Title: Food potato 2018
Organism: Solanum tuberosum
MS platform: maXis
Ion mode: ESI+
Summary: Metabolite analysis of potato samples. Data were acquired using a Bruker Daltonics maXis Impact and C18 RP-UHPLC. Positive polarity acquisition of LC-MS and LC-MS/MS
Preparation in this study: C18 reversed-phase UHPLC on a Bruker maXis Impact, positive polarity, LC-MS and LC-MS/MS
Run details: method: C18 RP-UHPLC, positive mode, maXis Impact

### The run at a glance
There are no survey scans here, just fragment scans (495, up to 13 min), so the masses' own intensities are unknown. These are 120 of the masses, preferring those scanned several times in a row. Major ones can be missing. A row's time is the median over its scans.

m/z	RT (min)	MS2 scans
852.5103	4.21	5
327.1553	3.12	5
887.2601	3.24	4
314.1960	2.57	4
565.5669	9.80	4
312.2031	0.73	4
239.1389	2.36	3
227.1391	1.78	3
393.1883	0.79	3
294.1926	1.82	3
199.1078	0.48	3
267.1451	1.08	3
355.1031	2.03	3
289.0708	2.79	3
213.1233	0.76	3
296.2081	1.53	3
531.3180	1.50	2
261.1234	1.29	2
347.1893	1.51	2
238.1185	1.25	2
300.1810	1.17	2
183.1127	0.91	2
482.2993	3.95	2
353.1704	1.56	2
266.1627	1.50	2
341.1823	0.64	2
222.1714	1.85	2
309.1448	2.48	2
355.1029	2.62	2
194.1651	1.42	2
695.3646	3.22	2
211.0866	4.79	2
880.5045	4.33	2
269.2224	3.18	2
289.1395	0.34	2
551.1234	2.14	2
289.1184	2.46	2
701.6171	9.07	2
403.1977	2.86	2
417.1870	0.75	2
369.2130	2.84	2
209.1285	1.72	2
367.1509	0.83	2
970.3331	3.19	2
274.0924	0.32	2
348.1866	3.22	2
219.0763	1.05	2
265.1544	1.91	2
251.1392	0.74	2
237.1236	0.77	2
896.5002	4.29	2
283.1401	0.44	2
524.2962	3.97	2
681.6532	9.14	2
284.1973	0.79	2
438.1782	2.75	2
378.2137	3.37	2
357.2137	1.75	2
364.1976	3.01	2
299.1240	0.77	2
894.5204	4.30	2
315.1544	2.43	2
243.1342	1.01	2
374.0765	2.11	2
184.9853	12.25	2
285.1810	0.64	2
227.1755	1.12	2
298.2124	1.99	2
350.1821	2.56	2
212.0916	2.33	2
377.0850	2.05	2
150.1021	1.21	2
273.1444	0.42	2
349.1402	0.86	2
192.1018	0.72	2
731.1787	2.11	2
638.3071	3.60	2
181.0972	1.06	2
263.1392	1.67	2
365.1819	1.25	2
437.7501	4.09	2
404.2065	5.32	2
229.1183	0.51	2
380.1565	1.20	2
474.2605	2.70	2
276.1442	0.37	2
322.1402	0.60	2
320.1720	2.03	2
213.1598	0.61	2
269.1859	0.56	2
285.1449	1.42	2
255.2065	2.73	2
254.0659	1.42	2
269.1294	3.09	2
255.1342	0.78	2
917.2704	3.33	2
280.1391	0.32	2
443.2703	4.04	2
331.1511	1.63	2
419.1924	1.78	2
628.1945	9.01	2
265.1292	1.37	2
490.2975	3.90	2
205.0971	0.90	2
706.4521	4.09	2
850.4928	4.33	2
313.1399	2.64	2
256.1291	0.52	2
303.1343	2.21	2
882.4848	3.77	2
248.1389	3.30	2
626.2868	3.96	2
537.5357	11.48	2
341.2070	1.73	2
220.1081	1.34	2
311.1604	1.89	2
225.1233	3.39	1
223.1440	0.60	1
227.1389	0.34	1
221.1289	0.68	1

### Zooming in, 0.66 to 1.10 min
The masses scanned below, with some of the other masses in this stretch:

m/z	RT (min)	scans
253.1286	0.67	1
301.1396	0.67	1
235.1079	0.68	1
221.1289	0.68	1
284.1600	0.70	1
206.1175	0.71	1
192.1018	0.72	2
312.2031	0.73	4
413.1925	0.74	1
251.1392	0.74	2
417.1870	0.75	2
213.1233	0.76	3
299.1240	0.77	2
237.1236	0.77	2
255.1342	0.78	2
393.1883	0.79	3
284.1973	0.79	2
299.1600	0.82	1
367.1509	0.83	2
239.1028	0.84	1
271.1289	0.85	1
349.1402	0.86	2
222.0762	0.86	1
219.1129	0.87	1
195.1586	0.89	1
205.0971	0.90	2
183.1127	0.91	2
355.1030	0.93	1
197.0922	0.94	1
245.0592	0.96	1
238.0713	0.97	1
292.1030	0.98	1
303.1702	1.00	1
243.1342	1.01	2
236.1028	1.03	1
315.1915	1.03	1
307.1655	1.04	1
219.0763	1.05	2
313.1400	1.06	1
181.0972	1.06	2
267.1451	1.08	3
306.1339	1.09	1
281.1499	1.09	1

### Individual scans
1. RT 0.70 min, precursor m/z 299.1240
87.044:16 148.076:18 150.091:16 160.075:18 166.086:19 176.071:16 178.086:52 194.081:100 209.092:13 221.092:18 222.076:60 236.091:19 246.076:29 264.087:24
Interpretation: Tentative composition C13H19N2O6+.
Peak formulas, by exact mass:
- 87.044 = C4H7O2+
- 148.076 = C9H10NO+
- 150.091 = C9H12NO+
- 160.075 = C10H10NO+
- 166.086 = C9H12NO2+
- 176.071 = C10H10NO2+
- 178.086 = C10H12NO2+
- 194.081 = C10H12NO3+
- 209.092 = C10H13N2O3+
- 221.092 = C11H13N2O3+
- 222.076 = C11H12NO4+
- 236.091 = C12H14NO4+
- 246.076 = C13H12NO4+
- 264.087 = C13H14NO5+

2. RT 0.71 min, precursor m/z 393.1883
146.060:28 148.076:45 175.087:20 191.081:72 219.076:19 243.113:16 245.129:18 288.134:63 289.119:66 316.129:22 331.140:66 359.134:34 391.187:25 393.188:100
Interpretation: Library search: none. No formula scored well.

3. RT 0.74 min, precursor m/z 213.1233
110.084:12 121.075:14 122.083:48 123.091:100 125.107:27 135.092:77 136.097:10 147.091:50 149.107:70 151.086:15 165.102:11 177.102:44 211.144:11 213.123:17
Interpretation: C10H17N2O3+; most likely C10H16N2O3 as [M+H]+. No structure assigned. Class: Diazines.
Chance of each structure for C10H16N2O3 [M+H]+:
- 4-(5,6-dimethylpyrazin-2-yl)butane-1,2,3-triol, Cc1ncc(CC(O)C(O)CO)nc1C (0.13)
- Cc1cnc(C)c(CC(O)C(O)CO)n1 (in silico) (0.06)
- Cc1cnc(CC(O)C(O)CO)c(C)n1 (in silico) (0.03)
- not listed (0.78)
Peak formulas, by exact mass:
- 121.075 = C7H9N2+
- 122.083 = C7H10N2+•
- 123.091 = C7H11N2+
- 125.107 = C7H13N2+
- 135.092 = C8H11N2+
- 147.091 = C9H11N2+
- 149.107 = C9H13N2+
- 151.086 = C8H11N2O+
- 165.102 = C9H13N2O+
- 177.102 = C10H13N2O+
- 213.123 = C10H17N2O3+ precursor

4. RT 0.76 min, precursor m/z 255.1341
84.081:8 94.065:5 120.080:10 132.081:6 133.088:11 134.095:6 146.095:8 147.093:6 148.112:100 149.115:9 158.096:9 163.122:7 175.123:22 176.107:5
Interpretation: C12H19N2O4+; most likely C12H18N2O4 as [M+H]+. No structure assigned.
Peak formulas, by exact mass:
- 84.081 = C5H10N+
- 94.065 = C6H8N+
- 120.080 = C8H10N+
- 132.081 = C9H10N+
- 133.088 = C9H11N+•
- 146.095 = C10H12N+
- 148.112 = C10H14N+
- 158.096 = C11H12N+
- 163.122 = C10H15N2+
- 175.123 = C11H15N2+
- 176.107 = C11H14NO+

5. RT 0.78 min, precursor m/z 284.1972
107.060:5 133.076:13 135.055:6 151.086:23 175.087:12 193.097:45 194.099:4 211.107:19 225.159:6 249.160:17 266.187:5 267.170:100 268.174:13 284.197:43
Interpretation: Ion formula C14H26N3O3+; adduct and structure open.
Peak formulas, by exact mass:
- 107.060 = C6H7N2+
- 133.076 = C8H9N2+
- 135.055 = C7H7N2O+
- 151.086 = C8H11N2O+
- 211.107 = C10H15N2O3+
- 225.159 = C12H21N2O2+
- 249.160 = C14H21N2O2+
- 266.187 = C14H24N3O2+
- 267.170 = C14H23N2O3+
- 284.197 = C14H26N3O3+ precursor

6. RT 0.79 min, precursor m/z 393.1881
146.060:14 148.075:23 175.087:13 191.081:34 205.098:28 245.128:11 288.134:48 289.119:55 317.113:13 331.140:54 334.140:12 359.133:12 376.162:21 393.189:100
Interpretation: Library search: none. No formula scored well. Mass differences fit NH3 to 376.162.

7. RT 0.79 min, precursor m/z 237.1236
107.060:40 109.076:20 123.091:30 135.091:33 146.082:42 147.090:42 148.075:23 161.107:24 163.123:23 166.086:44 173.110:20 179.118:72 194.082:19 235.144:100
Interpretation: Appears at about the same time as scan 4, and together they fit one molecule, C12H18N2O4, as [M+H]+ there and [M+H-H2O]+ here. So this ion is probably C12H17N2O3+.
Peak formulas, by exact mass:
- 107.060 = C6H7N2+
- 109.076 = C6H9N2+
- 123.091 = C7H11N2+
- 135.091 = C8H11N2+
- 148.075 = C9H10NO+
- 161.107 = C10H13N2+
- 163.123 = C10H15N2+
- 166.086 = C9H12NO2+
- 179.118 = C10H15N2O+
- 194.082 = C10H12NO3+

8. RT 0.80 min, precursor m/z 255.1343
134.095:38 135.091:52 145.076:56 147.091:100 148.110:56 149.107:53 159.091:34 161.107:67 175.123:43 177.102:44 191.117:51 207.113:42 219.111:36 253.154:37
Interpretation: C12H19N2O4+; most likely C12H18N2O4 as [M+H]+. No structure assigned.
Peak formulas, by exact mass:
- 135.091 = C8H11N2+
- 145.076 = C9H9N2+
- 147.091 = C9H11N2+
- 149.107 = C9H13N2+
- 159.091 = C10H11N2+
- 161.107 = C10H13N2+
- 175.123 = C11H15N2+
- 177.102 = C10H13N2O+
- 191.117 = C11H15N2O+
- 207.113 = C11H15N2O2+

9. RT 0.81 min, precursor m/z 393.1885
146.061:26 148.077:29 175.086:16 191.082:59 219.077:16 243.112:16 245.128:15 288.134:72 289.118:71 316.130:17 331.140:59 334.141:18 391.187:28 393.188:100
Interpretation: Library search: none. No formula scored well.

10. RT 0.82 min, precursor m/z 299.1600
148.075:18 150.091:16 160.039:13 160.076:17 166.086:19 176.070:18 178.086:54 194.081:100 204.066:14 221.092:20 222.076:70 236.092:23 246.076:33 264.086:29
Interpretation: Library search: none. Formula candidates: C14H23N2O5+ 0.31.

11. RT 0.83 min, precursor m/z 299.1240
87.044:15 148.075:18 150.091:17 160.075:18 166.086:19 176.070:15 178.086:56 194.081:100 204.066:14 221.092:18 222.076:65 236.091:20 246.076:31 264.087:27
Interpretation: Tentative composition C13H19N2O6+.
Peak formulas, by exact mass:
- 87.044 = C4H7O2+
- 148.075 = C9H10NO+
- 150.091 = C9H12NO+
- 160.075 = C10H10NO+
- 166.086 = C9H12NO2+
- 176.070 = C10H10NO2+
- 178.086 = C10H12NO2+
- 194.081 = C10H12NO3+
- 204.066 = C11H10NO3+
- 221.092 = C11H13N2O3+
- 222.076 = C11H12NO4+
- 236.091 = C12H14NO4+
- 246.076 = C13H12NO4+
- 264.087 = C13H14NO5+

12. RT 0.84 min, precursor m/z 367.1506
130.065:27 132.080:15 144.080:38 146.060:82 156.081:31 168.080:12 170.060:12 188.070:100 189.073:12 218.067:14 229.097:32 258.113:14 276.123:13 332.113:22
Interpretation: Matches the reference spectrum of 1-beta-D-Glucopyranosyl-L-tryptophan. Formula C17H22N2O7, ion [M+H]+, structure c1(CC(N)C(=O)O)cn(C2OC(CO)C(O)C(O)C2O)c2ccccc12. (Nucleosides, nucleotides, and analogues / Nucleoside and nucleotide analogues).
Peak formulas, by exact mass:
- 130.065 = C9H8N+ indolylmethyl (quinolinium)
- 132.080 = C9H10N+
- 144.080 = C10H10N+
- 146.060 = C9H8NO+
- 156.081 = C11H10N+
- 168.080 = C12H10N+
- 170.060 = C11H8NO+
- 188.070 = C11H10NO2+
- 218.067 = C8H12NO6+
- 229.097 = C13H13N2O2+
- 258.113 = C15H16NO3+
- 276.123 = C15H18NO4+
- 332.113 = C17H18NO6+

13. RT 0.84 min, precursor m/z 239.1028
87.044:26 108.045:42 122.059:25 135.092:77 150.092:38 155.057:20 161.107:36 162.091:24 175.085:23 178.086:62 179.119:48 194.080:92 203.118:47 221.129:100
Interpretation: C11H15N2O4+; most likely C11H14N2O4 as [M+H]+. No structure assigned.
Peak formulas, by exact mass:
- 87.044 = C4H7O2+
- 108.045 = C6H6NO+
- 135.092 = C8H11N2+
- 150.092 = C9H12NO+
- 155.057 = C7H9NO3+•
- 161.107 = C10H13N2+
- 162.091 = C10H12NO+
- 175.085 = C10H11N2O+
- 178.086 = C10H12NO2+
- 194.080 = C10H12NO3+

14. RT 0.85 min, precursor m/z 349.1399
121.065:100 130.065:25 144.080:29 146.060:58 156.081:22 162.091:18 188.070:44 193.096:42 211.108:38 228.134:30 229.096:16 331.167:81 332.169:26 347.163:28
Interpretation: Elutes with scan 12, and the two masses fit one molecule, C17H22N2O7, as [M+H]+ there and [M+H-H2O]+ here. That would make the ion C17H21N2O6+.
Chance of each structure for C17H20N2O6 [M+H]+:
- O=C(O)CCCC(NC(Cc1c[nH]c2ccccc12)C(=O)O)C(=O)O (0.26)
- CC(=O)OC(C)C(NC(Cc1c[nH]c2ccccc12)C(=O)O)C(=O)O (0.06)
- CC(O)(CC(=O)O)CC(=O)NC(Cc1c[nH]c2ccccc12)C(=O)O (0.05)
- not listed (0.63)
Peak formulas, by exact mass:
- 121.065 = C8H9O+
- 130.065 = C9H8N+
- 144.080 = C10H10N+
- 146.060 = C9H8NO+
- 156.081 = C11H10N+
- 162.091 = C10H12NO+
- 188.070 = C11H10NO2+
- 193.096 = C10H13N2O2+
- 211.108 = C10H15N2O3+
- 229.096 = C13H13N2O2+

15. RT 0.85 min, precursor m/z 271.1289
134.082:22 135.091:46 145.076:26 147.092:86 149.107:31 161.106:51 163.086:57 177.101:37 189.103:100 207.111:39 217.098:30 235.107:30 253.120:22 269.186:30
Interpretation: C12H19N2O5+; most likely C12H18N2O5 as [M+H]+. No structure assigned.
Peak formulas, by exact mass:
- 135.091 = C8H11N2+
- 145.076 = C9H9N2+
- 147.092 = C9H11N2+
- 149.107 = C9H13N2+
- 161.106 = C10H13N2+
- 163.086 = C9H11N2O+
- 177.101 = C10H13N2O+
- 189.103 = C11H13N2O+
- 217.098 = C12H13N2O2+
- 235.107 = C12H15N2O3+

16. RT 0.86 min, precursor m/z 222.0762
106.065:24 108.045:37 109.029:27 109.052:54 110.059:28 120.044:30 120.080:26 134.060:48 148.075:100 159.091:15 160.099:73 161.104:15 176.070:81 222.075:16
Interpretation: C11H12NO4+; most likely C11H11NO4 as [M+H]+. No structure assigned.
Chance of each structure for C11H11NO4 [M+H]+:
- 1-(4-hydroxyphenyl)-5-oxopyrrolidine-2-carboxylic acid, O=C(O)C1CCC(=O)N1c1ccc(O)cc1 (0.37)
- not listed (0.63)
Peak formulas, by exact mass:
- 106.065 = C7H8N+
- 108.045 = C6H6NO+
- 109.029 = C6H5O2+
- 109.052 = C6H7NO+•
- 110.059 = C6H8NO+
- 120.044 = C7H6NO+
- 120.080 = C8H10N+
- 134.060 = C8H8NO+
- 148.075 = C9H10NO+
- 176.070 = C10H10NO2+
- 222.075 = C11H12NO4+ precursor

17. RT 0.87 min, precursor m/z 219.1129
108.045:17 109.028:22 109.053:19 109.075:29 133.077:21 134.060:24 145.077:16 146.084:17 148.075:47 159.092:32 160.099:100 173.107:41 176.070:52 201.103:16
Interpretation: Ion formula C12H15N2O2+; adduct and structure open.
Peak formulas, by exact mass:
- 108.045 = C6H6NO+
- 109.028 = C6H5O2+
- 109.075 = C6H9N2+
- 134.060 = C8H8NO+
- 146.084 = C9H10N2+•
- 148.075 = C9H10NO+
- 159.092 = C10H11N2+
- 160.099 = C10H12N2+•
- 173.107 = C11H13N2+
- 176.070 = C10H10NO2+

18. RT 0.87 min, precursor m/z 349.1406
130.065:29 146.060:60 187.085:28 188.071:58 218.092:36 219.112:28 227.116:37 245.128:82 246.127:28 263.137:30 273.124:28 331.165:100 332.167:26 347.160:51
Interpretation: Elutes with scan 12, and together they fit one molecule, C17H22N2O7, as [M+H]+ there and [M+H-H2O]+ here. So this ion is probably C17H21N2O6+.
Peak formulas, by exact mass:
- 130.065 = C9H8N+
- 146.060 = C9H8NO+
- 187.085 = C11H11N2O+
- 188.071 = C11H10NO2+
- 219.112 = C12H15N2O2+
- 227.116 = C14H15N2O+
- 245.128 = C14H17N2O2+
- 263.137 = C14H19N2O3+
- 273.124 = C15H17N2O3+

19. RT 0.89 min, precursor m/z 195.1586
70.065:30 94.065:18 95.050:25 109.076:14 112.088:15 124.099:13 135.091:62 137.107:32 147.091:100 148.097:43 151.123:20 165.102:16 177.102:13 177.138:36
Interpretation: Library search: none. No formula scored well. By mass alone: 151.123 C9H15N2+, 137.107 C8H13N2+, 135.091 C8H11N2+, 109.076 C6H9N2+, 94.065 C6H8N+, 70.065 C4H8N+.

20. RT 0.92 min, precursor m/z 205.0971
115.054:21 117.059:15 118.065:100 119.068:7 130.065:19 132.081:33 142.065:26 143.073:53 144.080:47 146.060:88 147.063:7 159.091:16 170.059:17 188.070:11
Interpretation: [M+H]+ of Tryptophan (C11H12N2O2); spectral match. NC(Cc1c[nH]c2ccccc12)C(=O)O. Class: Organoheterocyclic compounds / Indoles and derivatives.
Peak formulas, by exact mass:
- 115.054 = C9H7+
- 118.065 = C8H8N+
- 130.065 = C9H8N+ indolylmethyl (quinolinium)
- 132.081 = C9H10N+
- 142.065 = C10H8N+
- 143.073 = C10H9N+•
- 144.080 = C10H10N+
- 146.060 = C9H8NO+
- 159.091 = C10H11N2+ tryptophan immonium
- 170.059 = C11H8NO+
- 188.070 = C11H10NO2+

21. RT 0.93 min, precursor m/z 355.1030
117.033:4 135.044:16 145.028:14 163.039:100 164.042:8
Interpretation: [M+H]+ of Chlorogenic Acid (C16H18O9); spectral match. O=C(C=Cc1ccc(O)c(O)c1)OC1CC(O)(C(=O)O)CC(O)C1O Ambiguous: Cryptochlorogenic acid (O=C(C=Cc1ccc(O)c(O)c1)OC1C(O)CC(O)(C(=O)O)CC1O) fits too. Belongs to Organooxygen compounds.
Peak formulas, by exact mass:
- 117.033 = C8H5O+
- 135.044 = C8H7O2+
- 145.028 = C9H5O2+
- 163.039 = C9H7O3+

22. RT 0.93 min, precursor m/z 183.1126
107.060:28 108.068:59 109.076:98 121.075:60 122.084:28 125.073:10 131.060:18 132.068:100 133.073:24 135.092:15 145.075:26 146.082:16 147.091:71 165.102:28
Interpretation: C9H15N2O2+; most likely C9H14N2O2 as [M+H]+. No structure assigned. Class: Diazines.
Peak formulas, by exact mass:
- 107.060 = C6H7N2+
- 108.068 = C6H8N2+•
- 109.076 = C6H9N2+
- 121.075 = C7H9N2+
- 122.084 = C7H10N2+•
- 131.060 = C8H7N2+
- 132.068 = C8H8N2+•
- 135.092 = C8H11N2+
- 147.091 = C9H11N2+
- 165.102 = C9H13N2O+

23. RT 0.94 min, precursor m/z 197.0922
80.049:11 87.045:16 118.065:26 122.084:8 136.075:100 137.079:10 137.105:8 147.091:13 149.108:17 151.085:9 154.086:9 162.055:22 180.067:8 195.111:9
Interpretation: C9H13N2O3+; most likely C9H12N2O3 as [M+H]+. No structure assigned.
Peak formulas, by exact mass:
- 80.049 = C5H6N+
- 118.065 = C8H8N+
- 136.075 = C8H10NO+
- 154.086 = C8H12NO2+
- 162.055 = C9H8NO2+

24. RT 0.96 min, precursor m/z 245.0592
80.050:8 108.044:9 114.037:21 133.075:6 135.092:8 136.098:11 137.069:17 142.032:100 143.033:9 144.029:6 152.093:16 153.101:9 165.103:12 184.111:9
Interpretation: C9H13N2O4S+; most likely C9H12N2O4S as [M+H]+. No structure assigned. This scan alone may not settle the call.
Peak formulas, by exact mass:
- 80.050 = C5H6N+
- 108.044 = C6H6NO+
- 114.037 = C5H8NS+
- 135.092 = C8H11N2+
- 142.032 = C6H8NOS+
- 144.029 = C5H6NO4+

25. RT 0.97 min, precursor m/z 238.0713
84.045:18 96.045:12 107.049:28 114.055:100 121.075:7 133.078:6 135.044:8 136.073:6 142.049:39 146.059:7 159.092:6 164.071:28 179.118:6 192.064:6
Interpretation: Likely O=C(CN1C(=O)CCC1C(=O)O)c1ccco1 (C11H11NO5, [M+H]+). Class: Carboxylic acids and derivatives.
Chance of each structure for C11H11NO5 [M+H]+:
- O=C(CN1C(=O)CCC1C(=O)O)c1ccco1 (0.72)
- not listed (0.28)
Peak formulas, by exact mass:
- 84.045 = C4H6NO+
- 96.045 = C5H6NO+
- 107.049 = C7H7O+
- 114.055 = C5H8NO2+
- 135.044 = C8H7O2+
- 164.071 = C9H10NO2+

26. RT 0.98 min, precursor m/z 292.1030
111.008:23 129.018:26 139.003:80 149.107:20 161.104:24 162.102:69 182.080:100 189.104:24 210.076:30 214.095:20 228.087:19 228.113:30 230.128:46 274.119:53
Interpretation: Ion formula C11H18NO8+; adduct and structure open. This scan alone may not settle the call. Much of the strong signal is not assigned to this ion.

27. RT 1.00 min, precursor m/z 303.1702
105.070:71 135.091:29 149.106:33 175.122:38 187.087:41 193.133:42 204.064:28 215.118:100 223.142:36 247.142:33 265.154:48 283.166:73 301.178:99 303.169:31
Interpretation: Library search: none. No formula scored well. By mass alone: 135.091 C8H11N2+, 105.070 C8H9+.

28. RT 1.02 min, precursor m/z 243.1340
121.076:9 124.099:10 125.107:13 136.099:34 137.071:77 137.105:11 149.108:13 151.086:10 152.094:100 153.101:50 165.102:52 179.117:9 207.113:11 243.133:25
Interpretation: C11H19N2O4+; most likely C11H18N2O4 as [M+H]+. No structure assigned. Class: Diazines.
Peak formulas, by exact mass:
- 121.076 = C7H9N2+
- 125.107 = C7H13N2+
- 136.099 = C8H12N2+•
- 137.071 = C7H9N2O+
- 149.108 = C9H13N2+
- 151.086 = C8H11N2O+
- 152.094 = C8H12N2O+•
- 153.101 = C8H13N2O+
- 165.102 = C9H13N2O+
- 179.117 = C10H15N2O+
- 207.113 = C11H15N2O2+
- 243.133 = C11H19N2O4+ precursor

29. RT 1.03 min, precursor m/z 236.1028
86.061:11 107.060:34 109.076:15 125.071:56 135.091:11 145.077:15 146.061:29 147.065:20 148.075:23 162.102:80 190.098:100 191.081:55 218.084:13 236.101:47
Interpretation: Tentative composition C11H14N3O3+.
Peak formulas, by exact mass:
- 107.060 = C6H7N2+
- 109.076 = C6H9N2+
- 125.071 = C6H9N2O+
- 135.091 = C8H11N2+
- 146.061 = C9H8NO+
- 148.075 = C9H10NO+
- 162.102 = C9H12N3+
- 190.098 = C10H12N3O+
- 191.081 = C10H11N2O2+
- 236.101 = C11H14N3O3+ precursor

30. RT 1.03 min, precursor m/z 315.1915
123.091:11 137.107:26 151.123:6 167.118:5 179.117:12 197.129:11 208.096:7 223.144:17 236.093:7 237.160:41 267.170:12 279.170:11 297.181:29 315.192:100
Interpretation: C15H27N2O5+; most likely C15H26N2O5 as [M+H]+. No structure assigned.
Peak formulas, by exact mass:
- 123.091 = C7H11N2+
- 137.107 = C8H13N2+
- 151.123 = C9H15N2+
- 167.118 = C9H15N2O+
- 179.117 = C10H15N2O+
- 197.129 = C10H17N2O2+
- 223.144 = C12H19N2O2+
- 237.160 = C13H21N2O2+
- 267.170 = C14H23N2O3+
- 279.170 = C15H23N2O3+
- 297.181 = C15H25N2O4+
- 315.192 = C15H27N2O5+ precursor

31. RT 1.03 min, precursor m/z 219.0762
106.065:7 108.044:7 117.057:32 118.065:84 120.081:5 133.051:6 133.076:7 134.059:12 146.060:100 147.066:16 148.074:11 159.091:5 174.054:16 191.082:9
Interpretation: C11H11N2O3+; most likely C11H10N2O3 as [M+H]+. No structure assigned.
Peak formulas, by exact mass:
- 106.065 = C7H8N+
- 108.044 = C6H6NO+
- 117.057 = C8H7N+•
- 118.065 = C8H8N+
- 120.081 = C8H10N+
- 133.076 = C8H9N2+
- 134.059 = C8H8NO+
- 146.060 = C9H8NO+
- 174.054 = C10H8NO2+
- 191.082 = C10H11N2O2+

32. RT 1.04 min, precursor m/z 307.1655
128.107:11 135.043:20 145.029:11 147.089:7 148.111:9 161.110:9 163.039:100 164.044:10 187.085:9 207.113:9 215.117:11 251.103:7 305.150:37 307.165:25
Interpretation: C16H23N2O4+; most likely C16H22N2O4 as [M+H]+. No structure assigned.
Peak formulas, by exact mass:
- 128.107 = C7H14NO+
- 135.043 = C8H7O2+
- 145.029 = C9H5O2+
- 148.111 = C10H14N+
- 163.039 = C9H7O3+
- 187.085 = C11H11N2O+
- 207.113 = C11H15N2O2+
- 215.117 = C13H15N2O+
- 251.103 = C12H15N2O4+
- 307.165 = C16H23N2O4+ precursor

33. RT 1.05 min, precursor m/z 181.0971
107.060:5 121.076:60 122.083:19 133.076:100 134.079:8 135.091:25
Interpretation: Ion formula C9H13N2O2+; adduct and structure open.
Peak formulas, by exact mass:
- 107.060 = C6H7N2+
- 121.076 = C7H9N2+
- 122.083 = C7H10N2+•
- 133.076 = C8H9N2+
- 135.091 = C8H11N2+

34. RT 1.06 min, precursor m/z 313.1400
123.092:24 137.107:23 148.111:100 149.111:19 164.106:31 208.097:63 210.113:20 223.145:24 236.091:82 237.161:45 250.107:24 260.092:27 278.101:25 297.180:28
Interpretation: C14H21N2O6+; most likely C14H20N2O6 as [M+H]+. No structure assigned. This scan alone may not settle the call.
Peak formulas, by exact mass:
- 123.092 = C7H11N2+
- 137.107 = C8H13N2+
- 148.111 = C10H14N+
- 164.106 = C10H14NO+
- 208.097 = C11H14NO3+
- 210.113 = C11H16NO3+
- 223.145 = C12H19N2O2+
- 236.091 = C12H14NO4+
- 250.107 = C13H16NO4+
- 260.092 = C14H14NO4+
- 278.101 = C14H16NO5+

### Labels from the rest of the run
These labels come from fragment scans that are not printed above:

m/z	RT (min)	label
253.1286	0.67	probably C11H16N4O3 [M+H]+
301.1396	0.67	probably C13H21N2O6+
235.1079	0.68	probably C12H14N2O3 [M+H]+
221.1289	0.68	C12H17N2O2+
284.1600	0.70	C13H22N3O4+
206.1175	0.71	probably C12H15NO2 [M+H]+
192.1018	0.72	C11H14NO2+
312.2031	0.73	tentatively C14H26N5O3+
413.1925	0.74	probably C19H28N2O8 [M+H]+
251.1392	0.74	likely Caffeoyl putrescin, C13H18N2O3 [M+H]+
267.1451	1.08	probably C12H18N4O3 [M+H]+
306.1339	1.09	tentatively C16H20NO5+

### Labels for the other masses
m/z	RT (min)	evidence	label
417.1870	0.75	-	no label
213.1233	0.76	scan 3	probably C10H16N2O3 [M+H]+
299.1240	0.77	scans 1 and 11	tentatively C13H19N2O6+
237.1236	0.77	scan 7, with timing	probably [M+H-H2O]+ of the molecule that gives 255.1342 (C12H18N2O4)
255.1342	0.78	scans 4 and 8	probably C12H18N2O4 [M+H]+
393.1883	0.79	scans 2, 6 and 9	no label
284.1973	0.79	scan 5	C14H26N3O3+
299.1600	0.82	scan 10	no label
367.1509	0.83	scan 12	putatively 1-beta-D-Glucopyranosyl-L-tryptophan, C17H22N2O7 [M+H]+
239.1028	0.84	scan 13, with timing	probably [M+NH4]+ of the molecule that gives 222.0762 (C11H11NO4)
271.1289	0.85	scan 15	probably C12H18N2O5 [M+H]+
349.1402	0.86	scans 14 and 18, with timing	probably [M+H-H2O]+ of the molecule that gives 367.1509 (putatively 1-beta-D-Glucopyranosyl-L-tryptophan)
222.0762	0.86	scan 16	probably C11H11NO4 [M+H]+
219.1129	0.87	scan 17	C12H15N2O2+
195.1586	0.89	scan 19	no label
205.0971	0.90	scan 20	putatively Tryptophan, C11H12N2O2 [M+H]+
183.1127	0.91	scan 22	probably C9H14N2O2 [M+H]+
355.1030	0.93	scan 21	putatively Chlorogenic Acid or an isomer, C16H18O9 [M+H]+
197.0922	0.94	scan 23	probably C9H12N2O3 [M+H]+
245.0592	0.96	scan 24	probably C9H12N2O4S [M+H]+
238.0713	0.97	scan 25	likely O=C(CN1C(=O)CCC1C(=O)O)c1ccco1, C11H11NO5 [M+H]+
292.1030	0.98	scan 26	probably C11H18NO8+ (the spectrum may be mixed)
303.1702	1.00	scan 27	no label
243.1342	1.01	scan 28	probably C11H18N2O4 [M+H]+
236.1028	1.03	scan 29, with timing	probably [M+NH4]+ of the molecule that gives 219.0763 (C11H10N2O3)
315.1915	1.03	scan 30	probably C15H26N2O5 [M+H]+
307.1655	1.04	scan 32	probably C16H22N2O4 [M+H]+
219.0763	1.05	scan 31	probably C11H10N2O3 [M+H]+
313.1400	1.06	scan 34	probably C14H20N2O6 [M+H]+
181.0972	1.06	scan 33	C9H13N2O2+
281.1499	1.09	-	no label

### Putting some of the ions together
- At 0.78 min, 2 masses probably come from one molecule, C12H18N2O4: 255.1342 [M+H]+ and 237.1236 [M+H-H2O]+.
- At 0.83 min, 2 masses probably come from one molecule, putatively 1-beta-D-Glucopyranosyl-L-tryptophan (C17H22N2O7): 367.1509 [M+H]+ and 349.1402 [M+H-H2O]+.
- At 0.86 min, 2 masses probably come from one molecule, C11H11NO4: 222.0762 [M+H]+ and 239.1028 [M+NH4]+.
- At 1.05 min, 2 masses probably come from one molecule, C11H10N2O3: 219.0763 [M+H]+ and 236.1028 [M+NH4]+.